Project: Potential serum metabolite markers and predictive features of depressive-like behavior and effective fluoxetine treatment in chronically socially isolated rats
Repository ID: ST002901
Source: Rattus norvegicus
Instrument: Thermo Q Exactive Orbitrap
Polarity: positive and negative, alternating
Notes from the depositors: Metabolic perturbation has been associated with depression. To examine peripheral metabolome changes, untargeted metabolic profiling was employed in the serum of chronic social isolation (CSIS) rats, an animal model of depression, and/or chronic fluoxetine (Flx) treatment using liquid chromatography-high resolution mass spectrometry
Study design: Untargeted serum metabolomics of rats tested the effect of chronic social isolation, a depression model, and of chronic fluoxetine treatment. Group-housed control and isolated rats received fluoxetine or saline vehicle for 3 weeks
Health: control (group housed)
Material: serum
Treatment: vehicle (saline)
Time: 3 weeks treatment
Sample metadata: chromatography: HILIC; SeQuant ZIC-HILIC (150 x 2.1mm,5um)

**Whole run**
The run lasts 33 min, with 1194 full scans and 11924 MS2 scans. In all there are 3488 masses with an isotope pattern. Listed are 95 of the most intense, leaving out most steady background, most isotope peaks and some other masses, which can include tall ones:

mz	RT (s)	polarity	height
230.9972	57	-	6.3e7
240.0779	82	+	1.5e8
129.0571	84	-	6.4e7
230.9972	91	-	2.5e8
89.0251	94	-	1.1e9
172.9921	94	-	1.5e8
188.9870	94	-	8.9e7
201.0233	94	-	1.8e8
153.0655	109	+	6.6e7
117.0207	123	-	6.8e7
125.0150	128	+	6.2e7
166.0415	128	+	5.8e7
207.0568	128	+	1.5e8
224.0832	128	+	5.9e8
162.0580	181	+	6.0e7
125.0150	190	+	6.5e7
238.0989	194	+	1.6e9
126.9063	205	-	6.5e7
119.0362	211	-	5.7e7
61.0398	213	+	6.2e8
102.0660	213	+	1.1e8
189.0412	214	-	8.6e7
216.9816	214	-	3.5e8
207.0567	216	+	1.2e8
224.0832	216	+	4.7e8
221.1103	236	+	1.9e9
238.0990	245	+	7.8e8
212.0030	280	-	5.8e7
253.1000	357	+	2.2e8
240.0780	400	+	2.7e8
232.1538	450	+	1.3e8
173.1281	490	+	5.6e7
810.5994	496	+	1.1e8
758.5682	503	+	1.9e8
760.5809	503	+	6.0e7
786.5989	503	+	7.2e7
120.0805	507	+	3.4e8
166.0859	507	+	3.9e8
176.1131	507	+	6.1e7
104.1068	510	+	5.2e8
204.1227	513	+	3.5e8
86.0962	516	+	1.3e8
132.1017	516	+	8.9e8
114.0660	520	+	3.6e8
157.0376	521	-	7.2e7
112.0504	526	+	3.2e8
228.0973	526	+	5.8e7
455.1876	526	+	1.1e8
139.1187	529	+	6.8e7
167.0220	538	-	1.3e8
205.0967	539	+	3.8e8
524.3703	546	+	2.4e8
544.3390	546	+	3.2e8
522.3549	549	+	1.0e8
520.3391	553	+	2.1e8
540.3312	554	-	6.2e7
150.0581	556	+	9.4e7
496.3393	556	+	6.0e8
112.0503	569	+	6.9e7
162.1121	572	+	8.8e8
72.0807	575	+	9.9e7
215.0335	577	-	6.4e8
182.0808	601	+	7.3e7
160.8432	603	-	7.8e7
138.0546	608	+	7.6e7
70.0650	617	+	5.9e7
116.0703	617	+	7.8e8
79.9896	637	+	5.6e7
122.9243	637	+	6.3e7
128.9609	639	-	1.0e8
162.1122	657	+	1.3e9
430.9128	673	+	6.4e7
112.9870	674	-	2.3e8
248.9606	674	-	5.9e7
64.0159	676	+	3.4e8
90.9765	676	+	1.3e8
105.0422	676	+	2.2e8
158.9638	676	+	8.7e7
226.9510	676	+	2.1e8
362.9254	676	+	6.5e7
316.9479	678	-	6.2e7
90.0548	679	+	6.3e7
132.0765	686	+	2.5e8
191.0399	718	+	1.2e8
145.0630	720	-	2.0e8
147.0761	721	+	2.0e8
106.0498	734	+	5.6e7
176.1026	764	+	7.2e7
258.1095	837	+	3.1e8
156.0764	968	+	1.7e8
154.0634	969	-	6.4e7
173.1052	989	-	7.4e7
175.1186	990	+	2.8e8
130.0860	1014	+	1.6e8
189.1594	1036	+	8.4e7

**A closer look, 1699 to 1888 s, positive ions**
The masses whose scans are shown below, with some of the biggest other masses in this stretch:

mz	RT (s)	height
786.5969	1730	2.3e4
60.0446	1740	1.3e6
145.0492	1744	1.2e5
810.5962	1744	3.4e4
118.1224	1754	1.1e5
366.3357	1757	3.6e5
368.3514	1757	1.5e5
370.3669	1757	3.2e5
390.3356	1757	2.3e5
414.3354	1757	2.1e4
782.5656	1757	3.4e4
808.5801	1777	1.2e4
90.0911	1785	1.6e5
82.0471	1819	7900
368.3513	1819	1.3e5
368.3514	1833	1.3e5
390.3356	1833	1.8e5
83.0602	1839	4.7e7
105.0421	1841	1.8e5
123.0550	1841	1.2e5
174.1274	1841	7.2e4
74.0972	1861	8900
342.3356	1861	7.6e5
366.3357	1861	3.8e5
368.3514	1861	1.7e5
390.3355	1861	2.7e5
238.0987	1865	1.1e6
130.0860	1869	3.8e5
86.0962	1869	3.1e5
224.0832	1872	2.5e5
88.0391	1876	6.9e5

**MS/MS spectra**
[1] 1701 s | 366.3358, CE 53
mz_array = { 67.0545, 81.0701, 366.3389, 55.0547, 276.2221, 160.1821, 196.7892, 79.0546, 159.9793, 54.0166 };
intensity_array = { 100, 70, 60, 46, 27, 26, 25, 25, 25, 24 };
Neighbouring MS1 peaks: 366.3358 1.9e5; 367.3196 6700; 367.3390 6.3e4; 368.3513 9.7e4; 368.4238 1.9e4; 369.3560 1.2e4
The ion is C23H44NO2+.
Annotated peaks: 366.3389 C23H44NO2+ (precursor); 81.0701 C6H9+; 79.0546 C6H7+; 67.0545 C5H7+; 55.0547 C4H7+

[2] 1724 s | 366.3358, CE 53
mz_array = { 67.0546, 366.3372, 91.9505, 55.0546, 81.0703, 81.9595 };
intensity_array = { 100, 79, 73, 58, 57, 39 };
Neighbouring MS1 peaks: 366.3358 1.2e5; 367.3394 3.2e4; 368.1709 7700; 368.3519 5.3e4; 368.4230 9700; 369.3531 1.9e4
The ion is C23H44NO2+.
Annotated peaks: 366.3372 C23H44NO2+ (precursor); 81.0703 C6H9+; 67.0546 C5H7+; 55.0546 C4H7+

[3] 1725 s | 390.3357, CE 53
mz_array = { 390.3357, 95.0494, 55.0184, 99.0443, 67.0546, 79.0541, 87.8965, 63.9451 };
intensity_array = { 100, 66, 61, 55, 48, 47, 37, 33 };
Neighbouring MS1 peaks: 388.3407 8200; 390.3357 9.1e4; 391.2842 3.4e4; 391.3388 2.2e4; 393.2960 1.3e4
The ion is C25H44NO2+.
Annotated peaks: 390.3357 C25H44NO2+ (precursor); 99.0443 C5H7O2+; 95.0494 C6H7O+; 79.0541 C6H7+; 67.0546 C5H7+; 55.0184 C3H3O+

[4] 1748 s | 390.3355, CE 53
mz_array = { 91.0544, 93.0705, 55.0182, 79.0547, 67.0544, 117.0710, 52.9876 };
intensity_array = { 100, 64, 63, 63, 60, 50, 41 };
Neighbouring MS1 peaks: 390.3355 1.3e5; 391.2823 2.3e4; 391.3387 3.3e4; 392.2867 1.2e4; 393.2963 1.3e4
The ion is C25H44NO2+.
Annotated peaks: 117.0710 C9H9+; 93.0705 C7H9+; 91.0544 C7H7+; 79.0547 C6H7+; 67.0544 C5H7+; 55.0182 C3H3O+

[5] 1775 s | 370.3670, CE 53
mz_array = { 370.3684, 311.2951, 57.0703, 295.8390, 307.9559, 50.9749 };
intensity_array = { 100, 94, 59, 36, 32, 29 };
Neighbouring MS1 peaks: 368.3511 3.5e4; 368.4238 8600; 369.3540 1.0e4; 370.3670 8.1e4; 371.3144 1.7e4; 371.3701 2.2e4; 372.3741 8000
The ion is C23H48NO2+.
Annotated peaks: 370.3684 C23H48NO2+ (precursor); 311.2951 C20H39O2+; 57.0703 C4H9+

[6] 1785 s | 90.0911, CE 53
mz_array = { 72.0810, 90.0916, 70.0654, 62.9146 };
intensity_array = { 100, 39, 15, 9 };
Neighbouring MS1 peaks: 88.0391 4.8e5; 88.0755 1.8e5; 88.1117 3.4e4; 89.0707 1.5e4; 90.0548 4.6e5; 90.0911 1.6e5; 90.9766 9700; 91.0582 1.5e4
Likely formula C4H11NO ([M+H]+, ion C4H12NO+).
Annotated peaks: 90.0916 C4H12NO+ (precursor); 72.0810 C4H10N+
Candidates for C4H11NO [M+H]+, with the chance of each: Dimethylethanolamine, CN(C)CCO (0.41); 2-(ethylamino)ethanol, CCNCCO (0.10); propan-2-yloxymethanamine, CC(C)OCN (0.03); not listed (0.46)

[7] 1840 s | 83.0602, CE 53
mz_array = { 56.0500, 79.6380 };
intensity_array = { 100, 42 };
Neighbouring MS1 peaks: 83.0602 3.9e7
Likely formula C4H6N2 ([M+H]+, ion C4H7N2+). A better scan would help confirm this.
Annotated peaks: 56.0500 C3H6N+
Candidates for C4H6N2 [M+H]+, with the chance of each: Fomepizole, Cc1cn[nH]c1 (0.37); 1-Methylimidazole, Cn1ccnc1 (0.10); 4-methylimidazole, Cc1cnc[nH]1 (0.05); not listed (0.48)

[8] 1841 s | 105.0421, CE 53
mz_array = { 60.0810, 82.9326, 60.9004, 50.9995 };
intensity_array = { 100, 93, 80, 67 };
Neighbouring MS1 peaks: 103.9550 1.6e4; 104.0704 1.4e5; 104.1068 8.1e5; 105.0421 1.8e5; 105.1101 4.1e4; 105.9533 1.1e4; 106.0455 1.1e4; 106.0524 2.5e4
The ion is C4H6N2Na+. Another ion of the same compound would help confirm this. Much of the strong signal is not assigned to this ion.

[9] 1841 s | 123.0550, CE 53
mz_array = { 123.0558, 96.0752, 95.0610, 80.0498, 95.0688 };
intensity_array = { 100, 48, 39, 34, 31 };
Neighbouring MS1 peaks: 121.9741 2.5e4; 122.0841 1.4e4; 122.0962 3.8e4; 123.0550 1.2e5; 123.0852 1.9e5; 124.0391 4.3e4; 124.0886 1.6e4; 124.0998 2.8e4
Likely formula C6H6N2O ([M+H]+, ion C6H7N2O+). The spectrum may be mixed.

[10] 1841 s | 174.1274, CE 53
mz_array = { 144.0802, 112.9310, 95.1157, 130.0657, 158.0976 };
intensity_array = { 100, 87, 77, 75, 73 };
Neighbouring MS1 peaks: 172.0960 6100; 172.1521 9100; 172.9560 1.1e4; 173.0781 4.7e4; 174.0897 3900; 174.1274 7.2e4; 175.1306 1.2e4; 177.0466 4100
The ion is C12H16N+.
Annotated peaks: 158.0976 C11H12N+; 144.0802 C10H10N+; 130.0657 C9H8N+
Candidates for C12H15N [M+H]+, with the chance of each: 1,3,3-trimethyl-2-methylideneindole, C=C1N(C)c2ccccc2C1(C)C (0.27); 2,2,4-Trimethyl-1,2-dihydroquinoline, CC1=CC(C)(C)Nc2ccccc21 (0.08); not listed (0.65)

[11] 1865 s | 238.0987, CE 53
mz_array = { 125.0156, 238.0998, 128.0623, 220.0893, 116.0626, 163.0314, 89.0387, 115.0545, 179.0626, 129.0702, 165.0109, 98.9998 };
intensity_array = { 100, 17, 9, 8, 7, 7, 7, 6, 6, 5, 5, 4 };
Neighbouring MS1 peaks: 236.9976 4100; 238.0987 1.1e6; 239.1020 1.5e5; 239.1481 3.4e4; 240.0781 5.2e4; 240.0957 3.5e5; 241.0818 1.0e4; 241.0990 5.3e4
Tentative: Ketamine (C13H16ClNO, [M+H]+), CNC1(c2ccccc2Cl)CCCCC1=O, or a close isomer.
Annotated peaks: 238.0998 C13H17ClNO+ (precursor); 165.0109 C9H6ClO+; 163.0314 C10H8Cl+; 129.0702 C10H9+; 125.0156 C7H6Cl+; 115.0545 C9H7+; 98.9998 C5H4Cl+; 89.0387 C7H5+

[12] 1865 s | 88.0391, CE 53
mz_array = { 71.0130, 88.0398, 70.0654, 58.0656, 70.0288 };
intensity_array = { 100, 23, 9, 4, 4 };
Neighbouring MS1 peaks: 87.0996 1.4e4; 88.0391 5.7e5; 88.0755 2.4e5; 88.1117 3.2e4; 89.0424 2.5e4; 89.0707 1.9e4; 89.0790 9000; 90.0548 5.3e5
The ion is C3H6NO2+.
Annotated peaks: 88.0398 C3H6NO2+ (precursor); 71.0130 C3H3O2+; 70.0288 C3H4NO+

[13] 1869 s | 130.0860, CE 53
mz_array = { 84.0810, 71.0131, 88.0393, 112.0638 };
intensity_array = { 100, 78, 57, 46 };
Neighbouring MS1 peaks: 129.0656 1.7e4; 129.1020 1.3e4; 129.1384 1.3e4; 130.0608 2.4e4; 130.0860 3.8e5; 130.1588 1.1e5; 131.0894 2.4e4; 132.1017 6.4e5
The ion is C6H12NO2+. Class: Carboxylic acids and derivatives.
Annotated peaks: 88.0393 C3H6NO2+; 84.0810 C5H10N+; 71.0131 C3H3O2+

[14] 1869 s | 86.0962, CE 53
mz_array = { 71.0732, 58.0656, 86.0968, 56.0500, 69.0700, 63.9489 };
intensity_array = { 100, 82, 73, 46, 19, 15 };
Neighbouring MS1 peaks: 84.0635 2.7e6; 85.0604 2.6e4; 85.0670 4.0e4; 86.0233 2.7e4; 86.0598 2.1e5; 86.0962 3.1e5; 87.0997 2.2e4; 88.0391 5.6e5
The ion is C5H12N+. Class: Organonitrogen compounds.
Annotated peaks: 86.0968 C5H12N+ (precursor); 69.0700 C5H9+; 58.0656 C3H8N+; 56.0500 C3H6N+

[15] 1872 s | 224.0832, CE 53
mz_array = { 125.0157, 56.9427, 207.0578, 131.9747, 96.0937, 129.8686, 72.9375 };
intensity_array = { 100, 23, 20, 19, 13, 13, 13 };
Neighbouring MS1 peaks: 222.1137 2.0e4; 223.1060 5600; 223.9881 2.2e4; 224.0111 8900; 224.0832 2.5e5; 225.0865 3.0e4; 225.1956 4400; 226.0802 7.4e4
The ion is C12H15ClNO+.
Annotated peaks: 207.0578 C12H12ClO+; 125.0157 C7H6Cl+

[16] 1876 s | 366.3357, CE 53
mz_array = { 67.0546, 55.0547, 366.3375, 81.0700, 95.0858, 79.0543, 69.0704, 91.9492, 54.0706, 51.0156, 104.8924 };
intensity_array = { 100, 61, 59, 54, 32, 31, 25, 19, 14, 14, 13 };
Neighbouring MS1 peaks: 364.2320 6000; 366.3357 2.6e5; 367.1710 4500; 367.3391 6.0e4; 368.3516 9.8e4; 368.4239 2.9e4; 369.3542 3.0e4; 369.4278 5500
The ion is C23H44NO2+.
Annotated peaks: 366.3375 C23H44NO2+ (precursor); 95.0858 C7H11+; 81.0700 C6H9+; 79.0543 C6H7+; 69.0704 C5H9+; 67.0546 C5H7+; 55.0547 C4H7+

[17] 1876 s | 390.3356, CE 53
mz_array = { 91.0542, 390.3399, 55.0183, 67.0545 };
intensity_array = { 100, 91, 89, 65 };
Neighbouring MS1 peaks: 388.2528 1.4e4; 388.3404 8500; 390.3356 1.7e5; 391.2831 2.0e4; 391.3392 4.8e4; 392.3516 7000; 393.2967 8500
The ion is C25H44NO2+.
Annotated peaks: 390.3399 C25H44NO2+ (precursor); 91.0542 C7H7+; 67.0545 C5H7+; 55.0183 C3H3O+

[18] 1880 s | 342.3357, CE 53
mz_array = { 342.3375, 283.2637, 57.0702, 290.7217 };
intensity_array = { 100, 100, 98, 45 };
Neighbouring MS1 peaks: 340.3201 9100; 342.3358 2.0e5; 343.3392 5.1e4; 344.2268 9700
The ion is C21H44NO2+.
Annotated peaks: 342.3375 C21H44NO2+ (precursor); 283.2637 C18H35O2+; 57.0702 C4H9+

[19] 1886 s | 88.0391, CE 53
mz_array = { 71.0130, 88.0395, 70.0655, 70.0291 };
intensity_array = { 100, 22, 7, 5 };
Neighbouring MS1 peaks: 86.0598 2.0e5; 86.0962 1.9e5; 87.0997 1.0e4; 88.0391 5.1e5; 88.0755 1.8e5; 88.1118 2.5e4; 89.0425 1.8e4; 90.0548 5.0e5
The ion is C3H6NO2+.
Annotated peaks: 88.0395 C3H6NO2+ (precursor); 71.0130 C3H3O2+; 70.0291 C3H4NO+

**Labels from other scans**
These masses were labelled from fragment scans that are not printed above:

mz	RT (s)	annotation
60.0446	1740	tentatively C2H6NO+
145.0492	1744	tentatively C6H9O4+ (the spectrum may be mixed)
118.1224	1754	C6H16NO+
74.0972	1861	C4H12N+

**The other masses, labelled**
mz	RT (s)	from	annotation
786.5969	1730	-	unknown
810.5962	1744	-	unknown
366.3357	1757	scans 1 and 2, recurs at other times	C23H44NO2+ (perhaps background, or a peak's tail)
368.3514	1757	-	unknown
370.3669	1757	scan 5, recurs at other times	C23H48NO2+ (perhaps background, or a peak's tail)
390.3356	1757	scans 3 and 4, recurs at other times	C25H44NO2+ (perhaps background, or a peak's tail)
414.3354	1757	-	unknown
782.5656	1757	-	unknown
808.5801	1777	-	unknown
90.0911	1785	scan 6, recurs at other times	probably C4H11NO [M+H]+ (perhaps background, or a peak's tail)
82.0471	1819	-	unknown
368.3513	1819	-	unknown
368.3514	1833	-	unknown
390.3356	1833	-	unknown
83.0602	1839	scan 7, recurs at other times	probably C4H6N2 [M+H]+ (perhaps background, or a peak's tail)
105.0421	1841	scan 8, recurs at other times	probably C4H6N2Na+ (the spectrum may be mixed) (perhaps background, or a peak's tail)
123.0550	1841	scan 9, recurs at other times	probably C6H6N2O [M+H]+ (the spectrum may be mixed) (perhaps background, or a peak's tail)
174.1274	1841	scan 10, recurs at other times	C12H16N+ (perhaps background, or a peak's tail)
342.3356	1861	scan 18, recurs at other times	C21H44NO2+ (perhaps background, or a peak's tail)
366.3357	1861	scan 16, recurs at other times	C23H44NO2+ (perhaps background, or a peak's tail)
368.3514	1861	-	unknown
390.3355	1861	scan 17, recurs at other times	C25H44NO2+ (perhaps background, or a peak's tail)
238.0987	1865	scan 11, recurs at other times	tentatively Ketamine or an isomer, C13H16ClNO [M+H]+ (perhaps background, or a peak's tail)
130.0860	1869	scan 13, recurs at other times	C6H12NO2+ (perhaps background, or a peak's tail)
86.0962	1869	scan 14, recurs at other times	C5H12N+ (perhaps background, or a peak's tail)
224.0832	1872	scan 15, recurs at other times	C12H15ClNO+ (perhaps background, or a peak's tail)
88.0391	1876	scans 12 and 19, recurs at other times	C3H6NO2+ (perhaps background, or a peak's tail)